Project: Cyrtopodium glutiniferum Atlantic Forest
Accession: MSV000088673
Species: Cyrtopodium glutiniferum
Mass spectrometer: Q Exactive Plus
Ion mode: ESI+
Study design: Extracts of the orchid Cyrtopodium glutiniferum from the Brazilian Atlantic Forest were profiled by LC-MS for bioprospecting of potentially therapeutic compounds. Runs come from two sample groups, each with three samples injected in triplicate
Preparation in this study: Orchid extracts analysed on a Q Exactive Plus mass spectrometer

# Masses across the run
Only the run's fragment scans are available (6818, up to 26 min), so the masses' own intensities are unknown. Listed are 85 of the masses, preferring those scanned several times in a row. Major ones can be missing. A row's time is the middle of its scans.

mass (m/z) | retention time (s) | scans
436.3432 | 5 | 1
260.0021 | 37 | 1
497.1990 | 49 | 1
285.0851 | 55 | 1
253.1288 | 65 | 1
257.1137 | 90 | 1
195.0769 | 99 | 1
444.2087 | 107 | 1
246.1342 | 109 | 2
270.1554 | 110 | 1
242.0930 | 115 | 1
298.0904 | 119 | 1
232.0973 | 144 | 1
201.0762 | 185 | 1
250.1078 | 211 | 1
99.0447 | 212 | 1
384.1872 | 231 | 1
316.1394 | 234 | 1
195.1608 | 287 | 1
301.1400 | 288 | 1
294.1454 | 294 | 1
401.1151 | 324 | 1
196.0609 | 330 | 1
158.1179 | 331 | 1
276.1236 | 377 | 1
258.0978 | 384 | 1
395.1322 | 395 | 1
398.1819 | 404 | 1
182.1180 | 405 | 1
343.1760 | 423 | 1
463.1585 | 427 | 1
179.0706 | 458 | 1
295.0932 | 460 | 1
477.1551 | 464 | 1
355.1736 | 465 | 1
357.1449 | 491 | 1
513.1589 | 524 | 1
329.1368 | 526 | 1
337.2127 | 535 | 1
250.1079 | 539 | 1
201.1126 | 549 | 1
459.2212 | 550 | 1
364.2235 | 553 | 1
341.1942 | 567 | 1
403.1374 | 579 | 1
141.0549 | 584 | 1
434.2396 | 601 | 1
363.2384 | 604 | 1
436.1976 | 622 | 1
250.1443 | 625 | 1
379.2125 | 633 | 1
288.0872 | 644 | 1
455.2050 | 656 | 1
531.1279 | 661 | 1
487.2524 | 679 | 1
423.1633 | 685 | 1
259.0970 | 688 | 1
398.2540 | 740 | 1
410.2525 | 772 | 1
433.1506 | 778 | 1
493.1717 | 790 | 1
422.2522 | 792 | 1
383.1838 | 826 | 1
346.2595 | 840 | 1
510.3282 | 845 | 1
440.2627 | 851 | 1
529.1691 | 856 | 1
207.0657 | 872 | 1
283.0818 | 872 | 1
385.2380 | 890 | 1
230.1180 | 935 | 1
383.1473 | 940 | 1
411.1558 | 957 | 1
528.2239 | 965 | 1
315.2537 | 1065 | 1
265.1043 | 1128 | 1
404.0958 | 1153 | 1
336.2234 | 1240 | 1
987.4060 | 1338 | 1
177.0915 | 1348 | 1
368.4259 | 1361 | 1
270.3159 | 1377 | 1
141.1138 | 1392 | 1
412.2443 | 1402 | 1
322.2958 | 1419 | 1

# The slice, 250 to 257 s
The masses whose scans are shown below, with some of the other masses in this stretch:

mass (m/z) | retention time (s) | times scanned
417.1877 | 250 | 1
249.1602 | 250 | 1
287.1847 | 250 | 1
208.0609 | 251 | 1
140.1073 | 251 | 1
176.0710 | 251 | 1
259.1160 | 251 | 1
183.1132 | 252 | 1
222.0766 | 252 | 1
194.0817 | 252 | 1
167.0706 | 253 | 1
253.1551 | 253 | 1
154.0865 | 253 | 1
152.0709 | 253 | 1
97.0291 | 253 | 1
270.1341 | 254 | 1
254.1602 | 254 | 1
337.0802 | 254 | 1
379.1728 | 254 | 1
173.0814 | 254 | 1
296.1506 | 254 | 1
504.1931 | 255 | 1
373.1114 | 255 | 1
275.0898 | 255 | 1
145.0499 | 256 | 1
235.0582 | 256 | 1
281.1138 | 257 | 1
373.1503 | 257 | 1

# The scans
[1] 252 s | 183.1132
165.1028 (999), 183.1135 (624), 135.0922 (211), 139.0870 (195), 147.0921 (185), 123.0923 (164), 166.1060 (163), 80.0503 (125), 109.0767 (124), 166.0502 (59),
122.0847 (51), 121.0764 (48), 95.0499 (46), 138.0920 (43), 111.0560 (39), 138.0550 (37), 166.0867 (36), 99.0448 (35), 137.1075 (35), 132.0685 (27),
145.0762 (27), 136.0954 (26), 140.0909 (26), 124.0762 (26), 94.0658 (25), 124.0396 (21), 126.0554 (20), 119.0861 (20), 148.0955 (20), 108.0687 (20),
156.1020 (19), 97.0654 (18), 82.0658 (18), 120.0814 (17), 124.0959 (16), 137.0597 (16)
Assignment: C9H15N2O2+; most likely C9H14N2O2 as [M+H]+. No structure assigned. Confidence 0.82.
Peak assignments: 80.0503: C5H6N+ (C4H9NO2 lost); 95.0499: C6H7O+ (C3H8N2O lost); 109.0767: C6H9N2+ (C3H6O2 lost); 121.0764: C7H9N2+ (C2H6O2 lost); 123.0923: C7H11N2+ (C2H4O2 lost); 135.0922: C8H11N2+ (CH4O2 lost); 138.0920: C8H12NO+ (CH3NO lost); 139.0870: C7H11N2O+ (C2H4O lost); 147.0921: C9H11N2+ (2 H2O lost); 165.1028: C9H13N2O+ (H2O lost); 183.1135: C9H15N2O2+ (precursor)

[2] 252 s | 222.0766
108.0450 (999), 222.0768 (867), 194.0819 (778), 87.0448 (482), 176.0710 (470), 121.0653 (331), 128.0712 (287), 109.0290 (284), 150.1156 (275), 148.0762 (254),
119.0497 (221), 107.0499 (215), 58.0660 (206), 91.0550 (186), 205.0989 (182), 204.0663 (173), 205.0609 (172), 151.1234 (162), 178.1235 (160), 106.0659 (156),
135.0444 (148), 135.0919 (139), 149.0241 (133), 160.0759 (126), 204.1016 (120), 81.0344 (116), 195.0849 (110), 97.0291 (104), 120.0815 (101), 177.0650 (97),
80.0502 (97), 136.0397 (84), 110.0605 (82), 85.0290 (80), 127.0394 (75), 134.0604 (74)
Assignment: Ion formula C11H12NO4+; adduct and structure open. Confidence 1.00.
Peak assignments: 58.0660: C3H8N+ (C8H4O4 lost); 80.0502: C5H6N+ (C6H6O4 lost); 81.0344: C5H5O+ (C6H7NO3 lost); 85.0290: C4H5O2+ (C7H7NO2 lost); 87.0448: C4H7O2+ (C7H5NO2 lost); 91.0550: C7H7+ (C4H5NO4 lost); 97.0291: C5H5O2+ (C6H7NO2 lost); 106.0659: C7H8N+ (C4H4O4 lost); 107.0499: C7H7O+ (C4H5NO3 lost); 108.0450: C6H6NO+ (C5H6O3 lost); 109.0290: C6H5O2+ (C5H7NO2 lost); 110.0605: C6H8NO+ (C5H4O3 lost); 119.0497: C8H7O+ (C3H5NO3 lost); 120.0815: C8H10N+ (C3H2O4 lost); 121.0653: C8H9O+ (C3H3NO3 lost); 127.0394: C6H7O3+ (C5H5NO lost); 134.0604: C8H8NO+ (C3H4O3 lost); 135.0444: C8H7O2+ (C3H5NO2 lost); 136.0397: C7H6NO2+ (C4H6O2 lost); 148.0762: C9H10NO+ (C2H2O3 lost); 149.0241: C8H5O3+ (C3H7NO lost); 160.0759: C10H10NO+ (CH2O3 lost); 176.0710: C10H10NO2+ (CH2O2 lost); 194.0819: C10H12NO3+ (CO lost); 204.0663: C11H10NO3+ (H2O lost); 222.0768: C11H12NO4+ (precursor)

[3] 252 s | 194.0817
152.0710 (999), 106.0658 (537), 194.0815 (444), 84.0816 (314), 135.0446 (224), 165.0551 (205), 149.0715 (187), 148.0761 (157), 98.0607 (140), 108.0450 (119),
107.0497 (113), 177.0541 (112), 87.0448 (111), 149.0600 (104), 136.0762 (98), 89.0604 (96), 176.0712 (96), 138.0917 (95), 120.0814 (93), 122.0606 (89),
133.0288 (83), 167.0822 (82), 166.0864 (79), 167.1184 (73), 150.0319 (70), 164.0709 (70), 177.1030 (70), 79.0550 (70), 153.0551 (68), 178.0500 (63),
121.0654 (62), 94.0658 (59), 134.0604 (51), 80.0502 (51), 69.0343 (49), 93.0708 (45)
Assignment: Ion formula C10H12NO3+; adduct and structure open. Confidence 0.99.
Peak assignments: 69.0343: C4H5O+ (C6H7NO2 lost); 79.0550: C6H7+ (C4H5NO3 lost); 80.0502: C5H6N+ (C5H6O3 lost); 87.0448: C4H7O2+ (C6H5NO lost); 89.0604: C4H9O2+ (C6H3NO lost); 93.0708: C7H9+ (C3H3NO3 lost); 94.0658: C6H8N+ (C4H4O3 lost); 98.0607: C5H8NO+ (C5H4O2 lost); 106.0658: C7H8N+ (C3H4O3 lost); 107.0497: C7H7O+ (C3H5NO2 lost); 108.0450: C6H6NO+ (C4H6O2 lost); 120.0814: C8H10N+ (C2H2O3 lost); 121.0654: C8H9O+ (C2H3NO2 lost); 122.0606: C7H8NO+ (C3H4O2 lost); 133.0288: C8H5O2+ (C2H7NO lost); 134.0604: C8H8NO+ (C2H4O2 lost); 135.0446: C8H7O2+ (C2H5NO lost); 136.0762: C8H10NO+ (C2H2O2 lost); 138.0917: C8H12NO+ (C2O2 lost); 148.0761: C9H10NO+ (CH2O2 lost); 149.0600: C9H9O2+ (CH3NO lost); 152.0710: C8H10NO2+ (C2H2O lost); 153.0551: C8H9O3+ (C2H3N lost); 164.0709: C9H10NO2+ (CH2O lost); 165.0551: C9H9O3+ (CH3N lost); 166.0864: C9H12NO2+ (CO lost); 176.0712: C10H10NO2+ (H2O lost); 178.0500: C9H8NO3+ (CH4 lost); 194.0815: C10H12NO3+ (precursor)

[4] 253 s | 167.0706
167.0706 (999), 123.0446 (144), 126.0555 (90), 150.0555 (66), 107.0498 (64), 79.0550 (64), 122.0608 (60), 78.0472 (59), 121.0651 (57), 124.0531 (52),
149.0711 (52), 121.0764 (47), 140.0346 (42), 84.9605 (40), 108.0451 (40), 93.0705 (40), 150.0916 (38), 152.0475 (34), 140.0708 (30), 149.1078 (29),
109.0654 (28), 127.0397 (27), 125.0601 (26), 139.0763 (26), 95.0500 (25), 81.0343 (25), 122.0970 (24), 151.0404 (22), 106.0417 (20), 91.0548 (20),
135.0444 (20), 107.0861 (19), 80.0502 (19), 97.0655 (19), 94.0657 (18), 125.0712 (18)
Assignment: Ion formula C9H11O3+; adduct and structure open. A better scan would help confirm this. Confidence 0.98.
Peak assignments: 78.0472: C6H6+•; 79.0550: C6H7+ (C3H4O3 lost); 81.0343: C5H5O+ (C4H6O2 lost); 91.0548: C7H7+ (C2H4O3 lost); 93.0705: C7H9+ (C2H2O3 lost); 95.0500: C6H7O+ (C3H4O2 lost); 97.0655: C6H9O+ (C3H2O2 lost); 106.0417: C7H6O+•; 107.0498: C7H7O+ (C2H4O2 lost); 109.0654: C7H9O+ (C2H2O2 lost); 121.0651: C8H9O+ (CH2O2 lost); 123.0446: C7H7O2+ (C2H4O lost); 124.0531: C7H8O2+•; 125.0601: C7H9O2+ (C2H2O lost); 127.0397: C6H7O3+ (C3H4 lost); 135.0444: C8H7O2+ (CH4O lost); 139.0763: C8H11O2+ (CO lost); 151.0404: C8H7O3+ (CH4 lost); 152.0475: C8H8O3+•; 167.0706: C9H11O3+ (precursor)

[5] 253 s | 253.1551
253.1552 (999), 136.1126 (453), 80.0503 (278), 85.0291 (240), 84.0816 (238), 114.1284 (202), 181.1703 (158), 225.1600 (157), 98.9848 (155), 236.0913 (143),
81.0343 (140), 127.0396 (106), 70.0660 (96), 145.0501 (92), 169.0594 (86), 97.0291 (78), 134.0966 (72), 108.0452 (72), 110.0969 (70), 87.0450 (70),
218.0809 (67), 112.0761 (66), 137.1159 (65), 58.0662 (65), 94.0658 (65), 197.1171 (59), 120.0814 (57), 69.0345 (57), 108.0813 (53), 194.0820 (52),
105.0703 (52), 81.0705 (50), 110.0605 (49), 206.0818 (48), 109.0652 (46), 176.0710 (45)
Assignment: Candidate ion formulas, none certain: C13H21N2O3+ 0.34. Neutral losses: CO to 225.1600, C3H9N to 194.0820. By mass alone: 136.1126 C9H14N+, 127.0396 C6H7O3+, 120.0814 C8H10N+, 114.1284 C7H16N+, 112.0761 C6H10NO+, 110.0969 C7H12N+, 110.0605 C6H8NO+, 109.0652 C7H9O+, 108.0813 C7H10N+, 108.0452 C6H6NO+, 105.0703 C8H9+, 97.0291 C5H5O2+, 94.0658 C6H8N+, 87.0450 C4H7O2+, 85.0291 C4H5O2+, 84.0816 C5H10N+, 81.0705 C6H9+, 81.0343 C5H5O+, 80.0503 C5H6N+. Often a marker: 84.0816 (lysine or pipecolate immonium); isomers are possible.

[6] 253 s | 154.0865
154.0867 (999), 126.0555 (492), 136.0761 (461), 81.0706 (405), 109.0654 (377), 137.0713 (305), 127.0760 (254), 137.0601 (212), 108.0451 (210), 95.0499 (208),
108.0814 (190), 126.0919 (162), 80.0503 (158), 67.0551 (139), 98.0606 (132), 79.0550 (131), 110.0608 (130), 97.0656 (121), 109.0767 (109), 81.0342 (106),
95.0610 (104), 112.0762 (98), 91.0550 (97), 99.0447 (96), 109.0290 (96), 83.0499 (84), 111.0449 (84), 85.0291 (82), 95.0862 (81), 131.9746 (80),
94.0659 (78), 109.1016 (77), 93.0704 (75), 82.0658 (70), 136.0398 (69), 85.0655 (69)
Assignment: Ion formula C8H12NO2+; adduct and structure open. Confidence 0.98.
Peak assignments: 67.0551: C5H7+ (C3H5NO2 lost); 79.0550: C6H7+ (C2H5NO2 lost); 80.0503: C5H6N+ (C3H6O2 lost); 81.0342: C5H5O+ (C3H7NO lost); 81.0706: C6H9+ (C2H3NO2 lost); 82.0658: C5H8N+ (C3H4O2 lost); 83.0499: C5H7O+ (C3H5NO lost); 85.0291: C4H5O2+ (C4H7N lost); 85.0655: C5H9O+ (C3H3NO lost); 91.0550: C7H7+ (CH5NO2 lost); 93.0704: C7H9+ (CH3NO2 lost); 94.0659: C6H8N+ (C2H4O2 lost); 95.0499: C6H7O+ (C2H5NO lost); 95.0862: C7H11+ (CHNO2 lost); 97.0656: C6H9O+ (C2H3NO lost); 98.0606: C5H8NO+ (C3H4O lost); 99.0447: C5H7O2+ (C3H5N lost); 108.0451: C6H6NO+ (C2H6O lost); 108.0814: C7H10N+ (CH2O2 lost); 109.0290: C6H5O2+ (C2H7N lost); 109.0654: C7H9O+ (CH3NO lost); 110.0608: C6H8NO+ (C2H4O lost); 111.0449: C6H7O2+ (C2H5N lost); 112.0762: C6H10NO+ (C2H2O lost); 126.0555: C6H8NO2+ (C2H4 lost); 126.0919: C7H12NO+ (CO lost); 127.0760: C7H11O2+ (HCN lost); 136.0761: C8H10NO+ (H2O lost); 137.0601: C8H9O2+ (NH3 lost); 154.0867: C8H12NO2+ (precursor)

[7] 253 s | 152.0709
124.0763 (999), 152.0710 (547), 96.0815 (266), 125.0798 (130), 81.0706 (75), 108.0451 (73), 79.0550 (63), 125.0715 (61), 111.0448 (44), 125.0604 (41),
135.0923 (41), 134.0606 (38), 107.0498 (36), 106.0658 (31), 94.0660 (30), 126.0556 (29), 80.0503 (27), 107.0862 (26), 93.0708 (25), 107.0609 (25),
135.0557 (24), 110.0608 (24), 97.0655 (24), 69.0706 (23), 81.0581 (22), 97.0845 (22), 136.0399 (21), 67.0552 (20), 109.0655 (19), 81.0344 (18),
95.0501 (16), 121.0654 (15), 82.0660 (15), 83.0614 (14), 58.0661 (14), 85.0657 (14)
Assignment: Ion formula C8H10NO2+; adduct and structure open. Confidence 1.00.
Peak assignments: 79.0550: C6H7+ (C2H3NO2 lost); 81.0706: C6H9+ (C2HNO2 lost); 96.0815: C6H10N+ (C2O2 lost); 108.0451: C6H6NO+ (C2H4O lost); 111.0448: C6H7O2+ (C2H3N lost); 124.0763: C7H10NO+ (CO lost); 125.0604: C7H9O2+ (HCN lost); 152.0710: C8H10NO2+ (precursor)

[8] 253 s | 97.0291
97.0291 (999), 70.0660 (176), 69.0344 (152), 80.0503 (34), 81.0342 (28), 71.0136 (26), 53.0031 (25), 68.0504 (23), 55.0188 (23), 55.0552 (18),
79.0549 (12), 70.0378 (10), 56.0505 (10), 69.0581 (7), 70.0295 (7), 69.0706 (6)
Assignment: Neutral losses: CO to 69.0344, C2H2O to 55.0188. By mass alone: 81.0342 C5H5O+.

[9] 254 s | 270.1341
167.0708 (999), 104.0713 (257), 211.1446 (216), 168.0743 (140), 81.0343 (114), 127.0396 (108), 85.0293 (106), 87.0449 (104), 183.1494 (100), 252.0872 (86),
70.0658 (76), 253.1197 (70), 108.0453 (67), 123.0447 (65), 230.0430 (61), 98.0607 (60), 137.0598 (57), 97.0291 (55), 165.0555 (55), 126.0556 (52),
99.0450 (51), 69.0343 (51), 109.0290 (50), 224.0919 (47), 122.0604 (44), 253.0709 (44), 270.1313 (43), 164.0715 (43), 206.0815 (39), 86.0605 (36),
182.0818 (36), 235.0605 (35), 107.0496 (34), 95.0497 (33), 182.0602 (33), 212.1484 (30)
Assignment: C13H20NO5+; most likely C13H19NO5 as [M+H]+. No structure assigned. Confidence 0.99.
Peak assignments: 69.0343: C4H5O+; 70.0658: C4H8N+; 81.0343: C5H5O+ (C8H15NO4 lost); 85.0293: C4H5O2+ (C9H15NO3 lost); 87.0449: C4H7O2+ (C9H13NO3 lost); 97.0291: C5H5O2+ (C8H15NO3 lost); 98.0607: C5H8NO+ (C8H12O4 lost); 99.0450: C5H7O2+ (C8H13NO3 lost); 104.0713: C4H10NO2+ (C9H10O3 lost); 108.0453: C6H6NO+ (C7H14O4 lost); 109.0290: C6H5O2+ (C7H15NO3 lost); 122.0604: C7H8NO+ (C6H12O4 lost); 123.0447: C7H7O2+ (C6H13NO3 lost); 126.0556: C6H8NO2+ (C7H12O3 lost); 127.0396: C6H7O3+ (C7H13NO2 lost); 137.0598: C8H9O2+ (C5H11NO3 lost); 164.0715: C9H10NO2+ (C4H10O3 lost); 165.0555: C9H9O3+ (C4H11NO2 lost); 167.0708: C9H11O3+ (C4H9NO2 lost)

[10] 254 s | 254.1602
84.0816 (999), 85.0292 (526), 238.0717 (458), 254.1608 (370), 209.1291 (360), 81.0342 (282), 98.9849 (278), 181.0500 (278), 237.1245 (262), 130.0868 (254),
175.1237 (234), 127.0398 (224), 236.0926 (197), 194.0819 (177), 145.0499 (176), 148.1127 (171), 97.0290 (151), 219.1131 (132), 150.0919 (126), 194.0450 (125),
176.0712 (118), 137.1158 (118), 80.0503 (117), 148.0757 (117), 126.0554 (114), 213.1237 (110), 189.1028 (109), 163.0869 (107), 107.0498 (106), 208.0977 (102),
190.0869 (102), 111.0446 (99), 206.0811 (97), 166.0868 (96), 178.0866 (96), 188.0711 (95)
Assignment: Unknown.

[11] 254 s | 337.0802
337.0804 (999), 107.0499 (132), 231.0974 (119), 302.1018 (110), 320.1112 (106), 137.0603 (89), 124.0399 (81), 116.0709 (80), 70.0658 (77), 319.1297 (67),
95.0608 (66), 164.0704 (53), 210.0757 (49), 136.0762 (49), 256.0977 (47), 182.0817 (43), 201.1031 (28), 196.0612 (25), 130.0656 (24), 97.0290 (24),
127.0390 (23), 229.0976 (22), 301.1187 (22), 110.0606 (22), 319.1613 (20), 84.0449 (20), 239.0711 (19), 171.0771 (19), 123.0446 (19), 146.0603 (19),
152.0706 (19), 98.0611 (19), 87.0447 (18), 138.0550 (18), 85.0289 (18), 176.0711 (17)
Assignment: Neutral losses: C2H8NO4P to 196.0612. By mass alone: 171.0771 C7H11N2O3+, 137.0603 C8H9O2+, 136.0762 C8H10NO+, 130.0656 C9H8N+, 124.0399 C6H6NO2+, 123.0446 C7H7O2+, 116.0709 C5H10NO2+, 110.0606 C6H8NO+, 107.0499 C7H7O+, 97.0290 C5H5O2+, 95.0608 C5H7N2+, 87.0447 C4H7O2+, 85.0289 C4H5O2+, 84.0449 C4H6NO+, 70.0658 C4H8N+. Often a marker: 136.0762 (tyrosine immonium), 130.0656 (indole methylene), 84.0449 (glutamate or glutamine fragment); isomers are possible.

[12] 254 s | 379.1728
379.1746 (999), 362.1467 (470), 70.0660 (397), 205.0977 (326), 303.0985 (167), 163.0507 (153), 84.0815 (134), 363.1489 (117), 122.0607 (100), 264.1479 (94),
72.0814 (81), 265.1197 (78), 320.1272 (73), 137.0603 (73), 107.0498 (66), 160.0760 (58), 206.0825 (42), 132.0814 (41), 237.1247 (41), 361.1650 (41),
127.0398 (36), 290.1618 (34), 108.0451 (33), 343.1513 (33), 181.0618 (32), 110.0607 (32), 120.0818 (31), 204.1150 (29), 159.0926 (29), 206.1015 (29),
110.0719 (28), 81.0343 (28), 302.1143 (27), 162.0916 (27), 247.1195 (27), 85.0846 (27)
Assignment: Neutral losses: NH3 to 362.1467. By mass alone: 163.0507 C8H7N2O2+, 159.0926 C10H11N2+, 132.0814 C9H10N+, 127.0398 C6H7O3+, 122.0607 C7H8NO+, 120.0818 C8H10N+, 110.0719 C5H8N3+, 110.0607 C6H8NO+, 108.0451 C6H6NO+, 107.0498 C7H7O+, 84.0815 C5H10N+, 81.0343 C5H5O+, 72.0814 C4H10N+, 70.0660 C4H8N+. Often a marker: 84.0815 (lysine or pipecolate immonium), 70.0660 (proline immonium); isomers are possible.

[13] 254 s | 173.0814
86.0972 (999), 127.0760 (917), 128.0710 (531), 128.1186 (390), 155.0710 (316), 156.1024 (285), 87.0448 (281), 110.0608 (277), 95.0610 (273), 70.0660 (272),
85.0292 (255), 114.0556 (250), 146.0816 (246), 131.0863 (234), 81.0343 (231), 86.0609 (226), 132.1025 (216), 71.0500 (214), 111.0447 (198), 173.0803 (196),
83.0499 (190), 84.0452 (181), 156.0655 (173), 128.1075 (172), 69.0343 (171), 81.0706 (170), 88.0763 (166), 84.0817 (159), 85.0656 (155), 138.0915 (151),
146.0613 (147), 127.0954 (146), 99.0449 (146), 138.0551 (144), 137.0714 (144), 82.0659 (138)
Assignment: Neutral losses: H2O to 155.0710, CH2O2 to 127.0760. By mass alone: 155.0710 C8H11O3+, 128.0710 C6H10NO2+, 127.0760 C7H11O2+, 114.0556 C5H8NO2+, 111.0447 C6H7O2+, 110.0608 C6H8NO+, 99.0449 C5H7O2+, 95.0610 C5H7N2+, 87.0448 C4H7O2+, 85.0656 C5H9O+, 85.0292 C4H5O2+, 83.0499 C5H7O+, 82.0659 C5H8N+, 81.0706 C6H9+, 81.0343 C5H5O+, 71.0500 C4H7O+, 69.0343 C4H5O+.

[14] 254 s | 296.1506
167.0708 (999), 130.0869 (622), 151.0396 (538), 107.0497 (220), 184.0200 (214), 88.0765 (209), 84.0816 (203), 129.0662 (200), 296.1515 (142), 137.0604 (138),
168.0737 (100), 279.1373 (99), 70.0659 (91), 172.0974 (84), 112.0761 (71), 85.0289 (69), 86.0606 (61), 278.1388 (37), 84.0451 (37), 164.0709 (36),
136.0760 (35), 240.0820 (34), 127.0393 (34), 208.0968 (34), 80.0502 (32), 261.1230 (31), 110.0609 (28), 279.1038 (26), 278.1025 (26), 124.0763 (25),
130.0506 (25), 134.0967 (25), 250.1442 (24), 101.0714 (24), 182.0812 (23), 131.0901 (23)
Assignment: C15H22NO5+; most likely C15H21NO5 as [M+H]+. No structure assigned. Confidence 0.76.
Peak assignments: 70.0659: C4H8N+; 84.0816: C5H10N+; 85.0289: C4H5O2+; 86.0606: C4H8NO+; 88.0765: C4H10NO+; 107.0497: C7H7O+ (C8H15NO4 lost); 112.0761: C6H10NO+ (C9H12O4 lost); 130.0869: C6H12NO2+ (C9H10O3 lost); 137.0604: C8H9O2+ (C7H13NO3 lost); 151.0396: C8H7O3+ (C7H15NO2 lost); 167.0708: C9H11O3+ (C6H11NO2 lost); 172.0974: C8H14NO3+ (C7H8O2 lost); 296.1515: C15H22NO5+ (precursor)

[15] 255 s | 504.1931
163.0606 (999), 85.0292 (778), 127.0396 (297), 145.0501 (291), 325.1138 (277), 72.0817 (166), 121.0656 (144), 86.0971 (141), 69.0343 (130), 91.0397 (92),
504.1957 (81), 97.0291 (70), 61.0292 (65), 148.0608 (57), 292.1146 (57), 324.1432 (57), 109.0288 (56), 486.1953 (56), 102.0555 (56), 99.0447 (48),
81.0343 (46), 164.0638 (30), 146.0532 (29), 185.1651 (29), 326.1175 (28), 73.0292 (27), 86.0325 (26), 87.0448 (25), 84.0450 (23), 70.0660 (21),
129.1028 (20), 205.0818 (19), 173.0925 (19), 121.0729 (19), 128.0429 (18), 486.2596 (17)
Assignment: Ion formula probably C18H34NO15+. Confidence 0.79.
Peak assignments: 61.0292: C2H5O2+; 69.0343: C4H5O+; 81.0343: C5H5O+; 85.0292: C4H5O2+; 91.0397: C3H7O3+; 97.0291: C5H5O2+; 99.0447: C5H7O2+; 109.0288: C6H5O2+; 121.0656: C8H9O+; 127.0396: C6H7O3+; 145.0501: C6H9O4+; 163.0606: C6H11O5+; 325.1138: C12H21O10+ (C6H13NO5 lost); 504.1957: C18H34NO15+ (precursor)

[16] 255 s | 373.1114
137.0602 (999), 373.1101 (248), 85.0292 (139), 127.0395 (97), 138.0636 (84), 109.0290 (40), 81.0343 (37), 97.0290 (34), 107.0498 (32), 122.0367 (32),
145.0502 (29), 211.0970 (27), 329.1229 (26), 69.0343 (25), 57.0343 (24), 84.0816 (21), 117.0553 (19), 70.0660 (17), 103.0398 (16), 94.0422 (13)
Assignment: Candidate ion formulas, none certain: C14H22NaO10+ 0.57; C20H21O5S+ 0.37. Top candidate: [M+Na]+ of C14H22O10. Assuming C14H22NaO10+: peaks explained: 137.0602 C8H9O2+, 127.0395 C6H7O3+, 85.0292 C4H5O2+.

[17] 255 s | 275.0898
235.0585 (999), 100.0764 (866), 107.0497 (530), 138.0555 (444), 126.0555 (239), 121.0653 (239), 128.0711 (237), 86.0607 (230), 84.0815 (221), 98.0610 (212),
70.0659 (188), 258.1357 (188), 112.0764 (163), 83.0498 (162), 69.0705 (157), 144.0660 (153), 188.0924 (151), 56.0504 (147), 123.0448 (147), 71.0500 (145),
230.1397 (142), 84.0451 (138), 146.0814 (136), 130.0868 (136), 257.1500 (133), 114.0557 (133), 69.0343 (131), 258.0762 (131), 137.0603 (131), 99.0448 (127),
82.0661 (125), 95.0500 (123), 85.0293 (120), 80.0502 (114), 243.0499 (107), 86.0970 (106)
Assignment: By mass alone: 144.0660 C6H10NO3+, 138.0555 C7H8NO2+, 130.0868 C6H12NO2+, 128.0711 C6H10NO2+, 126.0555 C6H8NO2+, 123.0448 C7H7O2+, 121.0653 C8H9O+, 114.0557 C5H8NO2+, 112.0764 C6H10NO+, 107.0497 C7H7O+, 100.0764 C5H10NO+, 99.0448 C5H7O2+, 98.0610 C5H8NO+, 95.0500 C6H7O+, 86.0970 C5H12N+, 86.0607 C4H8NO+, 85.0293 C4H5O2+, 84.0815 C5H10N+, 84.0451 C4H6NO+, 83.0498 C5H7O+, 80.0502 C5H6N+, 71.0500 C4H7O+, 70.0659 C4H8N+, 69.0705 C5H9+, 69.0343 C4H5O+. Often a marker: 84.0815 (lysine or pipecolate immonium), 70.0659 (proline immonium); isomers are possible.

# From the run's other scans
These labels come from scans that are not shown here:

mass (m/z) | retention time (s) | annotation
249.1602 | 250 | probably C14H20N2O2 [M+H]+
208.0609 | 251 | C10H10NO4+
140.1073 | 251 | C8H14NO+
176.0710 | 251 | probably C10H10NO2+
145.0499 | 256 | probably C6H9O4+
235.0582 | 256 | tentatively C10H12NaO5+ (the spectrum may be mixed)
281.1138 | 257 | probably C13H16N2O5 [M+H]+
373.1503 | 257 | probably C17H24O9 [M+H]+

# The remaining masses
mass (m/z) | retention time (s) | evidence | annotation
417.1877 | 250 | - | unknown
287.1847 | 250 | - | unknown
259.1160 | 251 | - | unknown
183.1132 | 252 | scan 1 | probably C9H14N2O2 [M+H]+
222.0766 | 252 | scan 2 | C11H12NO4+
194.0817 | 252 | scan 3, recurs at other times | C10H12NO3+ (perhaps background, or a peak's tail)
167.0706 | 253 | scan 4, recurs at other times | probably C9H11O3+ (perhaps background, or a peak's tail)
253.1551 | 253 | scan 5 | unknown
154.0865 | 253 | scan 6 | C8H12NO2+
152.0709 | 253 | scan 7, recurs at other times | C8H10NO2+ (perhaps background, or a peak's tail)
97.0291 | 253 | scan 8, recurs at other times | unknown (perhaps background, or a peak's tail)
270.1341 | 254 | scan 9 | probably C13H19NO5 [M+H]+
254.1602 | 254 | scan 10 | unknown
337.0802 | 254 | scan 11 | unknown
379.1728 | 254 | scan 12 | unknown
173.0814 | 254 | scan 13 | unknown
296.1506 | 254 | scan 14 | probably C15H21NO5 [M+H]+
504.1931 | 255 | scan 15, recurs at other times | tentatively C18H34NO15+ (perhaps background, or a peak's tail)
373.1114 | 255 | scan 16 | unknown
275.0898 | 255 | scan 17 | unknown